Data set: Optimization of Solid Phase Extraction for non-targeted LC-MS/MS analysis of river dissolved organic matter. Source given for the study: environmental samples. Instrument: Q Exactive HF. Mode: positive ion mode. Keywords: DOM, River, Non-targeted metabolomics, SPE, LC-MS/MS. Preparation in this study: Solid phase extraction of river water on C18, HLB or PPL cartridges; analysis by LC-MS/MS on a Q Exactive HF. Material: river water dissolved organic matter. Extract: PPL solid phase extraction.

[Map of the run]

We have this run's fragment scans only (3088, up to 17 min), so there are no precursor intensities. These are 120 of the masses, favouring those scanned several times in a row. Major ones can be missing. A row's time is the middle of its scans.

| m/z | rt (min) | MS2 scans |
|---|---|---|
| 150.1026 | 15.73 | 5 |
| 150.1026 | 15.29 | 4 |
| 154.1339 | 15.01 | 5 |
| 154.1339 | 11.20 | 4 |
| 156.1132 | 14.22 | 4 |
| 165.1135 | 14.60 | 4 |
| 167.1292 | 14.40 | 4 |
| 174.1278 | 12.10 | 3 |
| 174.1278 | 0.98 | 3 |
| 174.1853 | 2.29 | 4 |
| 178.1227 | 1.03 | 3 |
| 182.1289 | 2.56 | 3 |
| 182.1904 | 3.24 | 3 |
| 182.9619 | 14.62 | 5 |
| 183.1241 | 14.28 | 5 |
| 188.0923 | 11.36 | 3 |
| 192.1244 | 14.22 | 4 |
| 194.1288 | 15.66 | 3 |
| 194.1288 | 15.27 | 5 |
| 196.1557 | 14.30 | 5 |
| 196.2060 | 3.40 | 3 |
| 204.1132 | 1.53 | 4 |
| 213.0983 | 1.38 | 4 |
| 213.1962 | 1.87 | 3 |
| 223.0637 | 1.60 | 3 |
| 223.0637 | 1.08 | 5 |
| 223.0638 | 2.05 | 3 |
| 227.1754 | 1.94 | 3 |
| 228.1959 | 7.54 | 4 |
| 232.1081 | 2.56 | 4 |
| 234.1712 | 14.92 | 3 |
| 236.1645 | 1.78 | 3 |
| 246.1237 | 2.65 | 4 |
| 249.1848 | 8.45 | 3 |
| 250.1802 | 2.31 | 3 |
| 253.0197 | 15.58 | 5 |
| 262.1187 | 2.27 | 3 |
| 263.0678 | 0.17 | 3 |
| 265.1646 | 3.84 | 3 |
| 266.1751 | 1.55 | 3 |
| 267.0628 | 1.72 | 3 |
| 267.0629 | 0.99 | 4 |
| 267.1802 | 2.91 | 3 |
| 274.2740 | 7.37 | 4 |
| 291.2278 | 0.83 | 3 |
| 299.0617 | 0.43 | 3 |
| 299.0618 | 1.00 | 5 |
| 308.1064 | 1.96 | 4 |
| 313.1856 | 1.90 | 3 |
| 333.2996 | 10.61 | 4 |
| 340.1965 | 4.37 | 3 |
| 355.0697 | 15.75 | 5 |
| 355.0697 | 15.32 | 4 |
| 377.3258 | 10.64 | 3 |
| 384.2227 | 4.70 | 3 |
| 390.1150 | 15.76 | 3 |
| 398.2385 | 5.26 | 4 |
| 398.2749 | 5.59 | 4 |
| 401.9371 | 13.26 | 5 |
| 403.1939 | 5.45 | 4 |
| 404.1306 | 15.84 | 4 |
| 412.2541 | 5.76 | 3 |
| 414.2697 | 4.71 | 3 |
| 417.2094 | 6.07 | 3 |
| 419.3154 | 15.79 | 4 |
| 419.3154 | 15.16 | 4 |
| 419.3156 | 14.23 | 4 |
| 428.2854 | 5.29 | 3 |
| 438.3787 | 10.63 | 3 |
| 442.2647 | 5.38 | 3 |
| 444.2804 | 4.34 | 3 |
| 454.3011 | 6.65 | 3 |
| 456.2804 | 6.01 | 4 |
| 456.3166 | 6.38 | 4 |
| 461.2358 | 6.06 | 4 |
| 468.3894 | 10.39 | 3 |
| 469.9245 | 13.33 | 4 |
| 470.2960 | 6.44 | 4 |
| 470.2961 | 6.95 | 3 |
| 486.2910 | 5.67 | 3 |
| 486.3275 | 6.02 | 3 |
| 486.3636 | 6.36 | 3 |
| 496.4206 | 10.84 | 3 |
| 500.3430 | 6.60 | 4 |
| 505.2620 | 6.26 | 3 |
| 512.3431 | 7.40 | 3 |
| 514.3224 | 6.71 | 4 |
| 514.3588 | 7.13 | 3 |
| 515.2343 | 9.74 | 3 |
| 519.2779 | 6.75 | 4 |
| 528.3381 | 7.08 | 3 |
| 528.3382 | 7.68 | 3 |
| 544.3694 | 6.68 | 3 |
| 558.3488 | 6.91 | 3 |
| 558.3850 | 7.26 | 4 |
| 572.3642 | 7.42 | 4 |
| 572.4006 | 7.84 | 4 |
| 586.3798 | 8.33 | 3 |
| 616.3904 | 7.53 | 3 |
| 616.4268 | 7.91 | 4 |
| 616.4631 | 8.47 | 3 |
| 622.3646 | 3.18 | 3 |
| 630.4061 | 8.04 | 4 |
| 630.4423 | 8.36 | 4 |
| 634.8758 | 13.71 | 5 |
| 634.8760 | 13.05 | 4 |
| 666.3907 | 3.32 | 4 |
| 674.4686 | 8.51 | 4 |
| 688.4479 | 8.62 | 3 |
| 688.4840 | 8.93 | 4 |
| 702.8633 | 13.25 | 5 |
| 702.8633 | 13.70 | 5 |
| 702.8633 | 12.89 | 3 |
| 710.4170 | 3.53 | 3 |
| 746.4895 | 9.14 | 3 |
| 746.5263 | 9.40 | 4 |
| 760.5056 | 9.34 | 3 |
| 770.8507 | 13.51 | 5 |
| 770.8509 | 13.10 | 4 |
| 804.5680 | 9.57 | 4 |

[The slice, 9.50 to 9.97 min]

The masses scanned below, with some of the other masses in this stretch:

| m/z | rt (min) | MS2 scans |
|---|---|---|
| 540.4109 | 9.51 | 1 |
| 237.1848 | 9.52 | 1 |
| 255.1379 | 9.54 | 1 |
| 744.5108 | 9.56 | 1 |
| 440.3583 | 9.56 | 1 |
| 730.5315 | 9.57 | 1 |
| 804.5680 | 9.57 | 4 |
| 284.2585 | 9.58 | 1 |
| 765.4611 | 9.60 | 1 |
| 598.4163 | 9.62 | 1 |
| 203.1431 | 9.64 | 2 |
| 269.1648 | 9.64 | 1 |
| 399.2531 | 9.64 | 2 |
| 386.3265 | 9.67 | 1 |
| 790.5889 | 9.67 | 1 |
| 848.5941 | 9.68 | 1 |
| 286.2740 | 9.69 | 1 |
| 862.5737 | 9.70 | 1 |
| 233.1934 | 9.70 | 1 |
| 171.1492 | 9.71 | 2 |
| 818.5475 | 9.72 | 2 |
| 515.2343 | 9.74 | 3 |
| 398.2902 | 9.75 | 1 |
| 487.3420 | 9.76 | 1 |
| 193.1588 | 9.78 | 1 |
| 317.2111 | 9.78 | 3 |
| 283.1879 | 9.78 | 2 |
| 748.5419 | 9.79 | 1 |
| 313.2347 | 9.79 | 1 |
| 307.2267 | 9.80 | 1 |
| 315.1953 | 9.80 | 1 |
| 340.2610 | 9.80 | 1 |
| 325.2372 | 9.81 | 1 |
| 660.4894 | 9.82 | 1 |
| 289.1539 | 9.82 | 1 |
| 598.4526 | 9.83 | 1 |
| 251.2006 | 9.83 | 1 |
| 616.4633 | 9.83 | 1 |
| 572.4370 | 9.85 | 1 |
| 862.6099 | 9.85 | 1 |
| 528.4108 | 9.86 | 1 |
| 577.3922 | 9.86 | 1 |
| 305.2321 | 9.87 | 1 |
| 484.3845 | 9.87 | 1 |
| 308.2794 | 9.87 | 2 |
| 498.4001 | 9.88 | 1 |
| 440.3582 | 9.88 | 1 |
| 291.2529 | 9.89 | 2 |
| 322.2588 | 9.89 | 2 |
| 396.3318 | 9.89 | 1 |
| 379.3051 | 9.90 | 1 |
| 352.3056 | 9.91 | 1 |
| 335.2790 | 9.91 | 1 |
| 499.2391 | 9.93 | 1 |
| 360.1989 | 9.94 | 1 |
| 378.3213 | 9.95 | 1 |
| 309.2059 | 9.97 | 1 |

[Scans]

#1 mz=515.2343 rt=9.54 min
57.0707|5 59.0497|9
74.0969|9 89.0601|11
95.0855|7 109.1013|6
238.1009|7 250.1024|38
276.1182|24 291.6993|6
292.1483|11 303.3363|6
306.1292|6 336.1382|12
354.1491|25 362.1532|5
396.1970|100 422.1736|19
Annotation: [M+H]+ of C31H31FN2O4; best candidate, uncertain: CC(C)c1c(C(=O)Nc2ccccc2)c(-c2ccccc2)c(-c2ccc(F)cc2)n1CCC(O)CC(=O)O. Estimated probability 0.67.
Peaks:
57.0707 = C4H9+
59.0497 = C3H7O+
74.0969 = C4H12N+
95.0855 = C7H11+
109.1013 = C8H13+
250.1024 = C17H13FN+
276.1182 = C19H15FN+
292.1483 = C17H21FO3+•
306.1292 = C20H17FNO+
336.1382 = C24H18NO+ (loss of C7H14FNO3)
354.1491 = C24H20NO2+ (loss of C7H12FNO2)
Possible structures for C31H31FN2O4 [M+H]+ (probability):
CC(C)c1c(C(=O)Nc2ccccc2)c(-c2ccccc2)c(-c2ccc(F)cc2)n1CCC(O)CC(=O)O: 0.67
not listed: 0.33

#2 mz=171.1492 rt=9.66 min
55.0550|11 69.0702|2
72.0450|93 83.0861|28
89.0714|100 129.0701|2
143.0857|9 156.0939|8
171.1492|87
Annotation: Likely formula C9H18N2O ([M+H]+, ion C9H19N2O+). Estimated probability 0.90.
Peaks:
55.0550 = C4H7+ (loss of C5H12N2O)
72.0450 = C3H6NO+ (loss of C6H13N)
83.0861 = C6H11+ (loss of C3H8N2O)
89.0714 = C3H9N2O+ (loss of C6H10)
171.1492 = C9H19N2O+ (precursor)
Possible structures for C9H18N2O [M+H]+ (probability):
3-Cyclohexyl-1,1-dimethylurea, CN(C)C(=O)NC1CCCCC1: 0.24
not listed: 0.76

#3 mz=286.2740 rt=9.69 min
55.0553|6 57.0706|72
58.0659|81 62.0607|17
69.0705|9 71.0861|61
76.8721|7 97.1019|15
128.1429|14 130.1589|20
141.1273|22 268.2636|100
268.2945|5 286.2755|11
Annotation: The ion is C17H36NO2+. Estimated probability 1.00.
Peaks:
55.0553 = C4H7+
57.0706 = C4H9+
58.0659 = C3H8N+
62.0607 = C2H8NO+
69.0705 = C5H9+
71.0861 = C5H11+
97.1019 = C7H13+ (loss of C10H23NO2)
128.1429 = C8H18N+ (loss of C9H18O2)
130.1589 = C8H20N+ (loss of C9H16O2)
141.1273 = C9H17O+ (loss of C8H19NO)
268.2636 = C17H34NO+ (loss of H2O)
286.2755 = C17H36NO2+ (precursor)

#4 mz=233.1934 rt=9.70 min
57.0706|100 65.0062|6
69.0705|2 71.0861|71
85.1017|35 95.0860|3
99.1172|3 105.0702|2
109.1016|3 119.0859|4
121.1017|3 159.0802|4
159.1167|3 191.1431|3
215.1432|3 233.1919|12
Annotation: Likely formula C13H28OS ([M+H]+, ion C13H29OS+). Estimated probability 0.95.
Peaks:
57.0706 = C4H9+ (loss of C9H20OS)
65.0062 = CH5OS+ (loss of C12H24)
71.0861 = C5H11+ (loss of C8H18OS)
85.1017 = C6H13+ (loss of C7H16OS)
233.1919 = C13H29OS+ (precursor)
Possible structures for C13H28OS [M+H]+ (probability):
1-methylsulfinyldodecane, CCCCCCCCCCCCS(C)=O: 0.47
not listed: 0.53

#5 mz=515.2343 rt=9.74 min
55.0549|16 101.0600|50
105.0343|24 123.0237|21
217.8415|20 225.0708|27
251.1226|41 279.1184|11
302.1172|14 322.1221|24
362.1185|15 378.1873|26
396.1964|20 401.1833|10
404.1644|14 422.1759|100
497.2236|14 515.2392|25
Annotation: Best ion formula, uncertain: C31H32FN2O4+. Estimated probability 0.58.
Peaks:
55.0549 = C4H7+
101.0600 = C5H9O2+
251.1226 = C18H16F+
279.1184 = C19H16FO+
302.1172 = C20H16NO2+
362.1185 = C22H17FNO3+ (loss of C9H15NO)
378.1873 = C24H25FNO2+ (loss of C7H7NO2)
404.1644 = C28H22NO2+
497.2236 = C31H30FN2O3+ (loss of H2O)
515.2392 = C31H32FN2O4+ (precursor)
Possible structures for C31H31FN2O4 [M+H]+ (probability):
CC(C)c1c(C(=O)Nc2ccccc2)c(-c2ccccc2)c(-c2ccc(F)cc2)n1CCC(O)CC(=O)O: 0.21
not listed: 0.79

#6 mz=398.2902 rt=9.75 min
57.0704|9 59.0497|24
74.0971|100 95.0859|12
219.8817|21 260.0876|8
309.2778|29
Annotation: The ion is C22H40NO5+. Estimated probability 0.99.
Peaks:
57.0704 = C4H9+
59.0497 = C3H7O+
74.0971 = C4H12N+
95.0859 = C7H11+

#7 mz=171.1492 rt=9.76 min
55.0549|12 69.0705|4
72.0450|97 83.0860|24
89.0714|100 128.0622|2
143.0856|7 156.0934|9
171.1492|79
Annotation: Likely formula C9H18N2O ([M+H]+, ion C9H19N2O+). Estimated probability 0.89.
Peaks:
55.0549 = C4H7+ (loss of C5H12N2O)
72.0450 = C3H6NO+ (loss of C6H13N)
83.0860 = C6H11+ (loss of C3H8N2O)
89.0714 = C3H9N2O+ (loss of C6H10)
171.1492 = C9H19N2O+ (precursor)
Possible structures for C9H18N2O [M+H]+ (probability):
3-Cyclohexyl-1,1-dimethylurea, CN(C)C(=O)NC1CCCCC1: 0.24
not listed: 0.76

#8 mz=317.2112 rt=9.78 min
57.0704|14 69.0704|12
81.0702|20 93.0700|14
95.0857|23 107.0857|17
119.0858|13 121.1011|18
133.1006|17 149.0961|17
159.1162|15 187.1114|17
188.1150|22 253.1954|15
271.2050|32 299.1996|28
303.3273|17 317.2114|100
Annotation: The ion is C20H29O3+. Estimated probability 1.00.
Peaks:
57.0704 = C4H9+
69.0704 = C5H9+
81.0702 = C6H9+
93.0700 = C7H9+
95.0857 = C7H11+
107.0857 = C8H11+
119.0858 = C9H11+ (loss of C11H18O3)
121.1011 = C9H13+ (loss of C11H16O3)
133.1006 = C10H13+ (loss of C10H16O3)
149.0961 = C10H13O+ (loss of C10H16O2)
159.1162 = C12H15+ (loss of C8H14O3)
187.1114 = C13H15O+ (loss of C7H14O2)
253.1954 = C19H25+ (loss of CH2O2 + H2O)
317.2114 = C20H29O3+ (precursor)
Possible structures for C20H28O3 [M+H]+ (probability):
CC(C)c1ccc2c(c1)C(O)CC1C(C)(C(=O)O)CCCC21C: 0.16
C=CC1(C)CC2CCC3C(C)(C(=O)O)CCCC3(C)C2=CC1=O: 0.06
7-oxo-13-epi-pimara-8,15-dien-18-oic acid, C=CC1(C)CCC2=C(C1)C(=O)CC1C(C)(C(=O)O)CCCC21C: 0.05
C=CC1(C)CCC2=C(CCC3C(C)(C(=O)O)CCCC23C)C1=O: 0.04
not listed: 0.69

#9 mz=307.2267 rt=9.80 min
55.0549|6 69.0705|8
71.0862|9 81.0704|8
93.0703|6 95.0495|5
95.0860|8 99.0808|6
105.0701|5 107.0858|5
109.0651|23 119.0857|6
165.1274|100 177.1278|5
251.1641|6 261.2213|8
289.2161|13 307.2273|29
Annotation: The ion is C19H31O3+. Estimated probability 1.00.
Peaks:
55.0549 = C4H7+
69.0705 = C5H9+
71.0862 = C5H11+
81.0704 = C6H9+
93.0703 = C7H9+
95.0495 = C6H7O+
95.0860 = C7H11+
99.0808 = C6H11O+
105.0701 = C8H9+
107.0858 = C8H11+
109.0651 = C7H9O+ (loss of C12H22O2)
119.0857 = C9H11+ (loss of C10H20O3)
165.1274 = C11H17O+ (loss of C8H14O2)
177.1278 = C12H17O+ (loss of C7H14O2)
251.1641 = C15H23O3+ (loss of C4H8)
261.2213 = C18H29O+ (loss of CH2O2)
289.2161 = C19H29O2+ (loss of H2O)
307.2273 = C19H31O3+ (precursor)

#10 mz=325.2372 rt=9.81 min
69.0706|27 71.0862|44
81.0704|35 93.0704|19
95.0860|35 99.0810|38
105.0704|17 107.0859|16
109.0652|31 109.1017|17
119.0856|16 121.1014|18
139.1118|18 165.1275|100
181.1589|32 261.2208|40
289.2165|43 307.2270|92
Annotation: Likely formula C19H32O4 ([M+H]+, ion C19H33O4+). Estimated probability 0.94.
Peaks:
69.0706 = C5H9+
71.0862 = C5H11+
81.0704 = C6H9+
93.0704 = C7H9+
95.0860 = C7H11+
99.0810 = C6H11O+
105.0704 = C8H9+
107.0859 = C8H11+
109.0652 = C7H9O+
109.1017 = C8H13+
119.0856 = C9H11+
121.1014 = C9H13+
139.1118 = C9H15O+ (loss of C10H18O3)
165.1275 = C11H17O+ (loss of C8H16O3)
181.1589 = C12H21O+ (loss of C7H12O3)
261.2208 = C18H29O+ (loss of CH2O2 + H2O)
289.2165 = C19H29O2+ (loss of 2 H2O)
307.2270 = C19H31O3+ (loss of H2O)

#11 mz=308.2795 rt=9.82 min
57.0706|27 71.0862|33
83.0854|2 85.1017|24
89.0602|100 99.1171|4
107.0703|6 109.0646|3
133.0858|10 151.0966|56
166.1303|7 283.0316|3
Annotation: Likely formula C16H34O4 ([M+NH4]+, ion C16H38NO4+). Estimated probability 0.96.
Peaks:
57.0706 = C4H9+
71.0862 = C5H11+
85.1017 = C6H13+
107.0703 = C4H11O3+
151.0966 = C6H15O4+ (loss of C10H23N)
Possible structures for C16H34O4 [M+NH4]+ (probability):
2-[2-(2-decoxyethoxy)ethoxy]ethanol, CCCCCCCCCCOCCOCCOCCO: 0.49
2-[2-[2-(8-methylnonoxy)ethoxy]ethoxy]ethanol, CC(C)CCCCCCCOCCOCCOCCO: 0.14
2-[2-[2-(3-methylnonoxy)ethoxy]ethoxy]ethanol, CCCCCCC(C)CCOCCOCCOCCO: 0.06
2-[2-[2-(7-methylnonoxy)ethoxy]ethoxy]ethanol, CCC(C)CCCCCCOCCOCCOCCO: 0.04
not listed: 0.27

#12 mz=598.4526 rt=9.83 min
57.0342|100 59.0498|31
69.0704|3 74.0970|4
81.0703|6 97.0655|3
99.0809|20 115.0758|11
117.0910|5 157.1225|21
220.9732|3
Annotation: Likely formula C30H60O10 ([M+NH4]+, ion C30H64NO10+). Estimated probability 0.95. Class: Organooxygen compounds.
Peaks:
57.0342 = C3H5O+
59.0498 = C3H7O+
81.0703 = C6H9+
99.0809 = C6H11O+
115.0758 = C6H11O2+
117.0910 = C6H13O2+
157.1225 = C9H17O2+
Possible structures for C30H60O10 [M+NH4]+ (probability):
C=CCOCC(C)OCC(C)OCC(C)OCC(C)OCC(C)OCC(C)OCC(C)OCC(C)OCC(C)O (in silico): 0.18
C=CCOC(C)COC(C)COC(C)COC(C)COC(C)COC(C)COC(C)COC(C)COC(C)CO (in silico): 0.05
not listed: 0.77

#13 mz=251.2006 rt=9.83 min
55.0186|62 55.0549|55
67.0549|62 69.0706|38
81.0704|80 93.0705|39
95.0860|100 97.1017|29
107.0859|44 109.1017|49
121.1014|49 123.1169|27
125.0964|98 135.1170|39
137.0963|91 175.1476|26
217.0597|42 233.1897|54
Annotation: The ion is C16H27O2+. Estimated probability 1.00.
Peaks:
55.0186 = C3H3O+ (loss of C13H24O)
55.0549 = C4H7+ (loss of C12H20O2)
67.0549 = C5H7+ (loss of C11H20O2)
69.0706 = C5H9+ (loss of C11H18O2)
81.0704 = C6H9+ (loss of C10H18O2)
93.0705 = C7H9+ (loss of C9H18O2)
95.0860 = C7H11+ (loss of C9H16O2)
97.1017 = C7H13+ (loss of C9H14O2)
107.0859 = C8H11+ (loss of C8H16O2)
109.1017 = C8H13+ (loss of C8H14O2)
121.1014 = C9H13+ (loss of C7H14O2)
123.1169 = C9H15+ (loss of C7H12O2)
125.0964 = C8H13O+ (loss of C8H14O)
135.1170 = C10H15+ (loss of C6H12O2)
137.0963 = C9H13O+ (loss of C7H14O)
175.1476 = C13H19+ (loss of C3H8O2)
233.1897 = C16H25O+ (loss of H2O)

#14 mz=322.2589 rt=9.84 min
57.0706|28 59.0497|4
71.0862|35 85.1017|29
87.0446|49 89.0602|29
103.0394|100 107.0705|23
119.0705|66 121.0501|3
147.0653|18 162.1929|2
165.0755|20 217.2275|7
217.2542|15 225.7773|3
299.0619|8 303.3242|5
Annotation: Likely formula C16H32O5 ([M+NH4]+, ion C16H36NO5+). Estimated probability 0.94.
Peaks:
57.0706 = C4H9+
71.0862 = C5H11+
85.1017 = C6H13+
87.0446 = C4H7O2+
89.0602 = C4H9O2+
103.0394 = C4H7O3+
107.0705 = C4H11O3+
119.0705 = C5H11O3+
147.0653 = C6H11O4+
165.0755 = C6H13O5+ (loss of C10H23N)
Possible structures for C16H32O5 [M+NH4]+ (probability):
2-[2-(2-decoxyethoxy)ethoxy]acetic acid, CCCCCCCCCCOCCOCCOCC(=O)O (in silico): 0.13
not listed: 0.87

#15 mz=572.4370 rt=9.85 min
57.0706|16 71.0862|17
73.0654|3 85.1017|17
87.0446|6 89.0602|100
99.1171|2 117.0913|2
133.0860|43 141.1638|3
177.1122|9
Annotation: [M+NH4]+ of C28H58O10; a weak lead is CCCCCCCCCCOCCOCCOCCOCCOCCOCCOCCOCCOCCO or something close to it. Estimated probability 0.54.
Peaks:
57.0706 = C4H9+
71.0862 = C5H11+
85.1017 = C6H13+
87.0446 = C4H7O2+
89.0602 = C4H9O2+
133.0860 = C6H13O3+
177.1122 = C8H17O4+

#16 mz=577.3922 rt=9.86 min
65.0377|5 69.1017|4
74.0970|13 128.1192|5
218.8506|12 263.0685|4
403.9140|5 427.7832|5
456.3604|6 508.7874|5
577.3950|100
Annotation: Elutes with scan 15, and together they fit one molecule, C28H58O10, as [M+NH4]+ there and [M+Na]+ here. That would make the ion C28H58NaO10+.

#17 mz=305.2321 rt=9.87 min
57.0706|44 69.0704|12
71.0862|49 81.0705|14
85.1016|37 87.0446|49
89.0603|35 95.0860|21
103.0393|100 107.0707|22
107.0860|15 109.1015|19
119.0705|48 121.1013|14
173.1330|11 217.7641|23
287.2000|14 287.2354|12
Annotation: Elutes with scan 14, and the two masses fit one molecule, C16H32O5, as [M+NH4]+ there and [M+H]+ here. That would make the ion C16H33O5+.
Peaks:
57.0706 = C4H9+
69.0704 = C5H9+
71.0862 = C5H11+
81.0705 = C6H9+
85.1016 = C6H13+
87.0446 = C4H7O2+
89.0603 = C4H9O2+
95.0860 = C7H11+
103.0393 = C4H7O3+
107.0707 = C4H11O3+ (loss of C12H22O2)
107.0860 = C8H11+
109.1015 = C8H13+
119.0705 = C5H11O3+ (loss of C11H22O2)
121.1013 = C9H13+
173.1330 = C13H17+

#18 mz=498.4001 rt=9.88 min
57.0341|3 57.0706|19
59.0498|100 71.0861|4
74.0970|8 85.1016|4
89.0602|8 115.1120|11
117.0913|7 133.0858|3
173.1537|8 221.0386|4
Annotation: Likely formula C25H52O8 ([M+NH4]+, ion C25H56NO8+). Estimated probability 0.94. Class: Organooxygen compounds.
Peaks:
57.0706 = C4H9+
59.0498 = C3H7O+
71.0861 = C5H11+
85.1016 = C6H13+
89.0602 = C4H9O2+
115.1120 = C7H15O+
117.0913 = C6H13O2+
173.1537 = C10H21O2+
Possible structures for C25H52O8 [M+NH4]+ (probability):
CCCCOCC(C)OCC(C)OCC(C)OCC(C)OCC(C)OCC(C)OCC(C)O: 0.25
CCCCOC(C)COC(C)COC(C)COC(C)COC(C)COC(C)COC(C)CO: 0.07
not listed: 0.68

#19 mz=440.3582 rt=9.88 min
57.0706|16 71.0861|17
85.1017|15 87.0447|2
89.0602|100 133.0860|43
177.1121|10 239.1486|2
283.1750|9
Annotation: [M+NH4]+ of C22H46O7; a weak lead is CCCCCCCCCCOCCOCCOCCOCCOCCOCCO or something close to it. Estimated probability 0.64. Class: Organooxygen compounds.
Peaks:
57.0706 = C4H9+
71.0861 = C5H11+
85.1017 = C6H13+
89.0602 = C4H9O2+
133.0860 = C6H13O3+
177.1121 = C8H17O4+
283.1750 = C12H27O7+ (loss of C10H23N)

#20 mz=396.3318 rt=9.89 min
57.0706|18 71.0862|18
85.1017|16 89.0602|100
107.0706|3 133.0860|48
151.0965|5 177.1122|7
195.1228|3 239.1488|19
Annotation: [M+NH4]+ of C20H42O6; a weak lead is 2-[2-[2-[2-(2-decoxyethoxy)ethoxy]ethoxy]ethoxy]ethanol, CCCCCCCCCCOCCOCCOCCOCCOCCO or something close to it. Estimated probability 0.52.
Peaks:
57.0706 = C4H9+
71.0862 = C5H11+
85.1017 = C6H13+
89.0602 = C4H9O2+
133.0860 = C6H13O3+
151.0965 = C6H15O4+
177.1122 = C8H17O4+
239.1488 = C10H23O6+ (loss of C10H23N)

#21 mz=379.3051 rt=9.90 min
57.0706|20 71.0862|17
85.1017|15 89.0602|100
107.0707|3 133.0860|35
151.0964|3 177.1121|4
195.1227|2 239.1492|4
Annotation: Appears at about the same time as scan 20, and together they fit one molecule, C20H42O6, as [M+NH4]+ there and [M+H]+ here. [M+H]+ of C20H42O6; a weak lead is 2-[2-[2-[2-(2-decoxyethoxy)ethoxy]ethoxy]ethoxy]ethanol, CCCCCCCCCCOCCOCCOCCOCCOCCO or something close to it. Estimated probability 0.63. Class: Organooxygen compounds.
Peaks:
57.0706 = C4H9+
71.0862 = C5H11+
85.1017 = C6H13+
89.0602 = C4H9O2+
133.0860 = C6H13O3+
239.1492 = C10H23O6+ (loss of C10H20)

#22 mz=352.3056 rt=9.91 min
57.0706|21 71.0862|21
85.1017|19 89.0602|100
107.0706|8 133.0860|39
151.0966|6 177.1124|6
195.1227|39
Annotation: [M+NH4]+ of C18H38O5; a weak lead is 2-[2-[2-(2-decoxyethoxy)ethoxy]ethoxy]ethanol, CCCCCCCCCCOCCOCCOCCOCCO or something close to it. Estimated probability 0.58. Class: Organooxygen compounds.
Peaks:
57.0706 = C4H9+
71.0862 = C5H11+
85.1017 = C6H13+
107.0706 = C4H11O3+
151.0966 = C6H15O4+
195.1227 = C8H19O5+ (loss of C10H23N)

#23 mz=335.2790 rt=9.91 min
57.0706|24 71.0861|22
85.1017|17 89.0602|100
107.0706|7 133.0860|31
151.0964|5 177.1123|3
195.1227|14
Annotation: Appears at about the same time as scan 22, and the two masses fit one molecule, C18H38O5, as [M+NH4]+ there and [M+H]+ here. [M+H]+ of C18H38O5; a weak lead is 2-[2-[2-(2-decoxyethoxy)ethoxy]ethoxy]ethanol, CCCCCCCCCCOCCOCCOCCOCCO or something close to it. Estimated probability 0.70. Class: Organooxygen compounds.
Peaks:
57.0706 = C4H9+
71.0861 = C5H11+
85.1017 = C6H13+
107.0706 = C4H11O3+
151.0964 = C6H15O4+ (loss of C12H24O)
195.1227 = C8H19O5+ (loss of C10H20)

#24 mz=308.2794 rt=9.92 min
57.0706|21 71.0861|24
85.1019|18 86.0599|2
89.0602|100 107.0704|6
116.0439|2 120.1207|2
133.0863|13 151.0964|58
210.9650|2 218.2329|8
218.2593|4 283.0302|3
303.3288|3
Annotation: Likely formula C16H34O4 ([M+NH4]+, ion C16H38NO4+). Estimated probability 0.95. Class: Organooxygen compounds.
Peaks:
57.0706 = C4H9+
71.0861 = C5H11+
85.1019 = C6H13+
107.0704 = C4H11O3+
151.0964 = C6H15O4+ (loss of C10H23N)
Possible structures for C16H34O4 [M+NH4]+ (probability):
2-[2-(2-decoxyethoxy)ethoxy]ethanol, CCCCCCCCCCOCCOCCOCCO: 0.49
2-[2-[2-(8-methylnonoxy)ethoxy]ethoxy]ethanol, CC(C)CCCCCCCOCCOCCOCCO: 0.14
2-[2-[2-(3-methylnonoxy)ethoxy]ethoxy]ethanol, CCCCCCC(C)CCOCCOCCOCCO: 0.06
2-[2-[2-(7-methylnonoxy)ethoxy]ethoxy]ethanol, CCC(C)CCCCCCOCCOCCOCCO: 0.04
not listed: 0.27

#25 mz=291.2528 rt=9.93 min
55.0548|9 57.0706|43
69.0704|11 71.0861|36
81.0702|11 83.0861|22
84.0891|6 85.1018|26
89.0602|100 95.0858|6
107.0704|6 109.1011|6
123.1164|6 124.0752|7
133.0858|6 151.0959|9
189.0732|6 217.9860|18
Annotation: Appears at about the same time as scan 11, and the two masses fit one molecule, C16H34O4, as [M+NH4]+ there and [M+H]+ here. [M+H]+ of C16H34O4; a weak lead is 2-[2-(2-decoxyethoxy)ethoxy]ethanol, CCCCCCCCCCOCCOCCOCCO or something close to it. Estimated probability 0.50. Class: Organooxygen compounds.
Peaks:
55.0548 = C4H7+
57.0706 = C4H9+
69.0704 = C5H9+
71.0861 = C5H11+
81.0702 = C6H9+
83.0861 = C6H11+
85.1018 = C6H13+
95.0858 = C7H11+
107.0704 = C4H11O3+ (loss of C12H24O)
109.1011 = C8H13+
123.1164 = C9H15+
151.0959 = C6H15O4+ (loss of C10H20)

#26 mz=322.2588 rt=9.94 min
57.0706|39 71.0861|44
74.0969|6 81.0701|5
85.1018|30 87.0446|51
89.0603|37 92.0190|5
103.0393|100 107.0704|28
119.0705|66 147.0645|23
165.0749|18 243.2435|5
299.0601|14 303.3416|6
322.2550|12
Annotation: Likely formula C16H32O5 ([M+NH4]+, ion C16H36NO5+). Estimated probability 0.94.
Peaks:
57.0706 = C4H9+
71.0861 = C5H11+
81.0701 = C6H9+
85.1018 = C6H13+
87.0446 = C4H7O2+
89.0603 = C4H9O2+
103.0393 = C4H7O3+
107.0704 = C4H11O3+
119.0705 = C5H11O3+
147.0645 = C6H11O4+
Possible structures for C16H32O5 [M+NH4]+ (probability):
2-[2-(2-decoxyethoxy)ethoxy]acetic acid, CCCCCCCCCCOCCOCCOCC(=O)O (in silico): 0.13
not listed: 0.87

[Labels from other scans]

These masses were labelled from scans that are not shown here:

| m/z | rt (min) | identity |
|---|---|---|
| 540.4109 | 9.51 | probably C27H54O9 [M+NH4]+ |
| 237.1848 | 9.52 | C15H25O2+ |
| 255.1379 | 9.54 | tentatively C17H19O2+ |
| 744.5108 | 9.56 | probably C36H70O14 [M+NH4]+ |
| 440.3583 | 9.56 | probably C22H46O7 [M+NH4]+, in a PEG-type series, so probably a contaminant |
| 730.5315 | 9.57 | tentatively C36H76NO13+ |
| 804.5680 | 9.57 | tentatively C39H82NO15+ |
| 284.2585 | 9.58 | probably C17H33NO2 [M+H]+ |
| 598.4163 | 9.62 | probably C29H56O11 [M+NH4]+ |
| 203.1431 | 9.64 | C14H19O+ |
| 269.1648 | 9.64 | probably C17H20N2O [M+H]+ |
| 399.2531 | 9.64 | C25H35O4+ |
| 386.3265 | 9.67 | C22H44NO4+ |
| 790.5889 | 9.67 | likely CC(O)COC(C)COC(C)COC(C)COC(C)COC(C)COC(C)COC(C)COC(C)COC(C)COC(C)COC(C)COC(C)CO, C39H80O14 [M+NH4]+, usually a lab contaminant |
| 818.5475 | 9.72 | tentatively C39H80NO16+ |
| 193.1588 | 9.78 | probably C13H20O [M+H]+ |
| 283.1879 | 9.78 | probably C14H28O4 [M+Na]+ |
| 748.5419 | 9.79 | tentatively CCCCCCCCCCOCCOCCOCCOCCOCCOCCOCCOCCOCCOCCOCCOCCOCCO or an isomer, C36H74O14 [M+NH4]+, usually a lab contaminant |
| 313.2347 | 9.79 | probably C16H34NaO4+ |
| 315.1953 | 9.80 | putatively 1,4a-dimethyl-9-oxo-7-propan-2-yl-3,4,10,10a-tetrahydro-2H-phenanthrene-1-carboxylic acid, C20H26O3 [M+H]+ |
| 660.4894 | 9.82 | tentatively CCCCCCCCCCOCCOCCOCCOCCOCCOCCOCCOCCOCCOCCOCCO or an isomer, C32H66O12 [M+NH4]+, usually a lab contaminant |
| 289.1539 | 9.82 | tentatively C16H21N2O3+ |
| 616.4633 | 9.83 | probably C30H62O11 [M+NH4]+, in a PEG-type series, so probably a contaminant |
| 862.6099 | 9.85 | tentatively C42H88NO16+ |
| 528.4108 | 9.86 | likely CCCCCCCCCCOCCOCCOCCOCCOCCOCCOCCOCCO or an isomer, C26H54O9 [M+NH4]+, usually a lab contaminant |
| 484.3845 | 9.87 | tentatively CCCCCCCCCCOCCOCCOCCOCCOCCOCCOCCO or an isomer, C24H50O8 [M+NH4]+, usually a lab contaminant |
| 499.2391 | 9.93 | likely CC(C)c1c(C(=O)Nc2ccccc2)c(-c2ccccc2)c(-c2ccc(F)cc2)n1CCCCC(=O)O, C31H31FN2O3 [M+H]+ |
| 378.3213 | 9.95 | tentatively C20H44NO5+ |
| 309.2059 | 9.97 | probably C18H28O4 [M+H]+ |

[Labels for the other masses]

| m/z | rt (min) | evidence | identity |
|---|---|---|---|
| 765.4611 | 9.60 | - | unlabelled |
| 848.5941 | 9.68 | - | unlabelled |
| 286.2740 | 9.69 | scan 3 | C17H36NO2+ |
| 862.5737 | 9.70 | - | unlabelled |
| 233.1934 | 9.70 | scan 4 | probably C13H28OS [M+H]+ |
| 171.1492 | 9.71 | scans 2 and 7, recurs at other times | probably C9H18N2O [M+H]+ (perhaps background, or a peak's tail) |
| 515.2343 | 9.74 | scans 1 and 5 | tentatively CC(C)c1c(C(=O)Nc2ccccc2)c(-c2ccccc2)c(-c2ccc(F)cc2)n1CCC(O)CC(=O)O, C31H31FN2O4 [M+H]+ |
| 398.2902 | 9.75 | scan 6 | C22H40NO5+ |
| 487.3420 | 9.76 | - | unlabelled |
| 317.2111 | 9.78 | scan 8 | C20H29O3+ |
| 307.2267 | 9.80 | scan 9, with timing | probably [M+H-H2O]+ of the molecule that gives 325.2372 (C19H32O4) |
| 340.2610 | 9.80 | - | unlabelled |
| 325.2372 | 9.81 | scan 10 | probably C19H32O4 [M+H]+ |
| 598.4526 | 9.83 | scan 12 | probably C30H60O10 [M+NH4]+ |
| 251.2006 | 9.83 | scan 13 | C16H27O2+ |
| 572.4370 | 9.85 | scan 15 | tentatively CCCCCCCCCCOCCOCCOCCOCCOCCOCCOCCOCCOCCO or an isomer, C28H58O10 [M+NH4]+, usually a lab contaminant |
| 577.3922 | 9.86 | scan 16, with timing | probably [M+Na]+ of the molecule that gives 572.4370 (tentatively CCCCCCCCCCOCCOCCOCCOCCOCCOCCOCCOCCOCCO or an isomer), usually a lab contaminant |
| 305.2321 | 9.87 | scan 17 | probably C16H32O5 [M+H]+ |
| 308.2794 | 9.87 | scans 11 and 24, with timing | probably [M+NH4]+ of the molecule that gives 291.2529 (tentatively 2-[2-(2-decoxyethoxy)ethoxy]ethanol or an isomer), usually a lab contaminant |
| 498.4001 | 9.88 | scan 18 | probably C25H52O8 [M+NH4]+ |
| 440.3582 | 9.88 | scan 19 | tentatively CCCCCCCCCCOCCOCCOCCOCCOCCOCCO or an isomer, C22H46O7 [M+NH4]+, usually a lab contaminant |
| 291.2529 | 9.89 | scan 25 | tentatively 2-[2-(2-decoxyethoxy)ethoxy]ethanol or an isomer, C16H34O4 [M+H]+, usually a lab contaminant |
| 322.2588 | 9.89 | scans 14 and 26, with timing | probably [M+NH4]+ of the molecule that gives 305.2321 (C16H32O5) |
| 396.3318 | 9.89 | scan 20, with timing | probably [M+NH4]+ of the molecule that gives 379.3051 (C20H42O6), usually a lab contaminant |
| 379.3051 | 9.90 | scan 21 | tentatively 2-[2-[2-[2-(2-decoxyethoxy)ethoxy]ethoxy]ethoxy]ethanol or an isomer, C20H42O6 [M+H]+, usually a lab contaminant |
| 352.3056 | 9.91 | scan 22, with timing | probably [M+NH4]+ of the molecule that gives 335.2790 (C18H38O5), usually a lab contaminant |
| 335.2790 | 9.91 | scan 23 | tentatively 2-[2-[2-(2-decoxyethoxy)ethoxy]ethoxy]ethanol or an isomer, C18H38O5 [M+H]+, usually a lab contaminant |
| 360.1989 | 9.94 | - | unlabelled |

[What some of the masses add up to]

- At 9.81 min, 2 masses probably come from one molecule, C19H32O4: 325.2372 [M+H]+ and 307.2267 [M+H-H2O]+.
- At 9.85 min, 2 masses probably come from one molecule, tentatively CCCCCCCCCCOCCOCCOCCOCCOCCOCCOCCOCCOCCO or an isomer (C28H58O10), usually a lab contaminant: 572.4370 [M+NH4]+ and 577.3922 [M+Na]+.
- At 9.87 min, 2 masses probably come from one molecule, C16H32O5: 305.2321 [M+H]+ and 322.2588 [M+NH4]+.
- At 9.89 min, 2 masses probably come from one molecule, tentatively 2-[2-(2-decoxyethoxy)ethoxy]ethanol or an isomer (C16H34O4), usually a lab contaminant: 291.2529 [M+H]+ and 308.2794 [M+NH4]+.
- At 9.90 min, 2 masses probably come from one molecule, tentatively 2-[2-[2-[2-(2-decoxyethoxy)ethoxy]ethoxy]ethoxy]ethanol or an isomer (C20H42O6), usually a lab contaminant: 379.3051 [M+H]+ and 396.3318 [M+NH4]+.
- At 9.91 min, 2 masses probably come from one molecule, tentatively 2-[2-[2-(2-decoxyethoxy)ethoxy]ethoxy]ethanol or an isomer (C18H38O5), usually a lab contaminant: 335.2790 [M+H]+ and 352.3056 [M+NH4]+.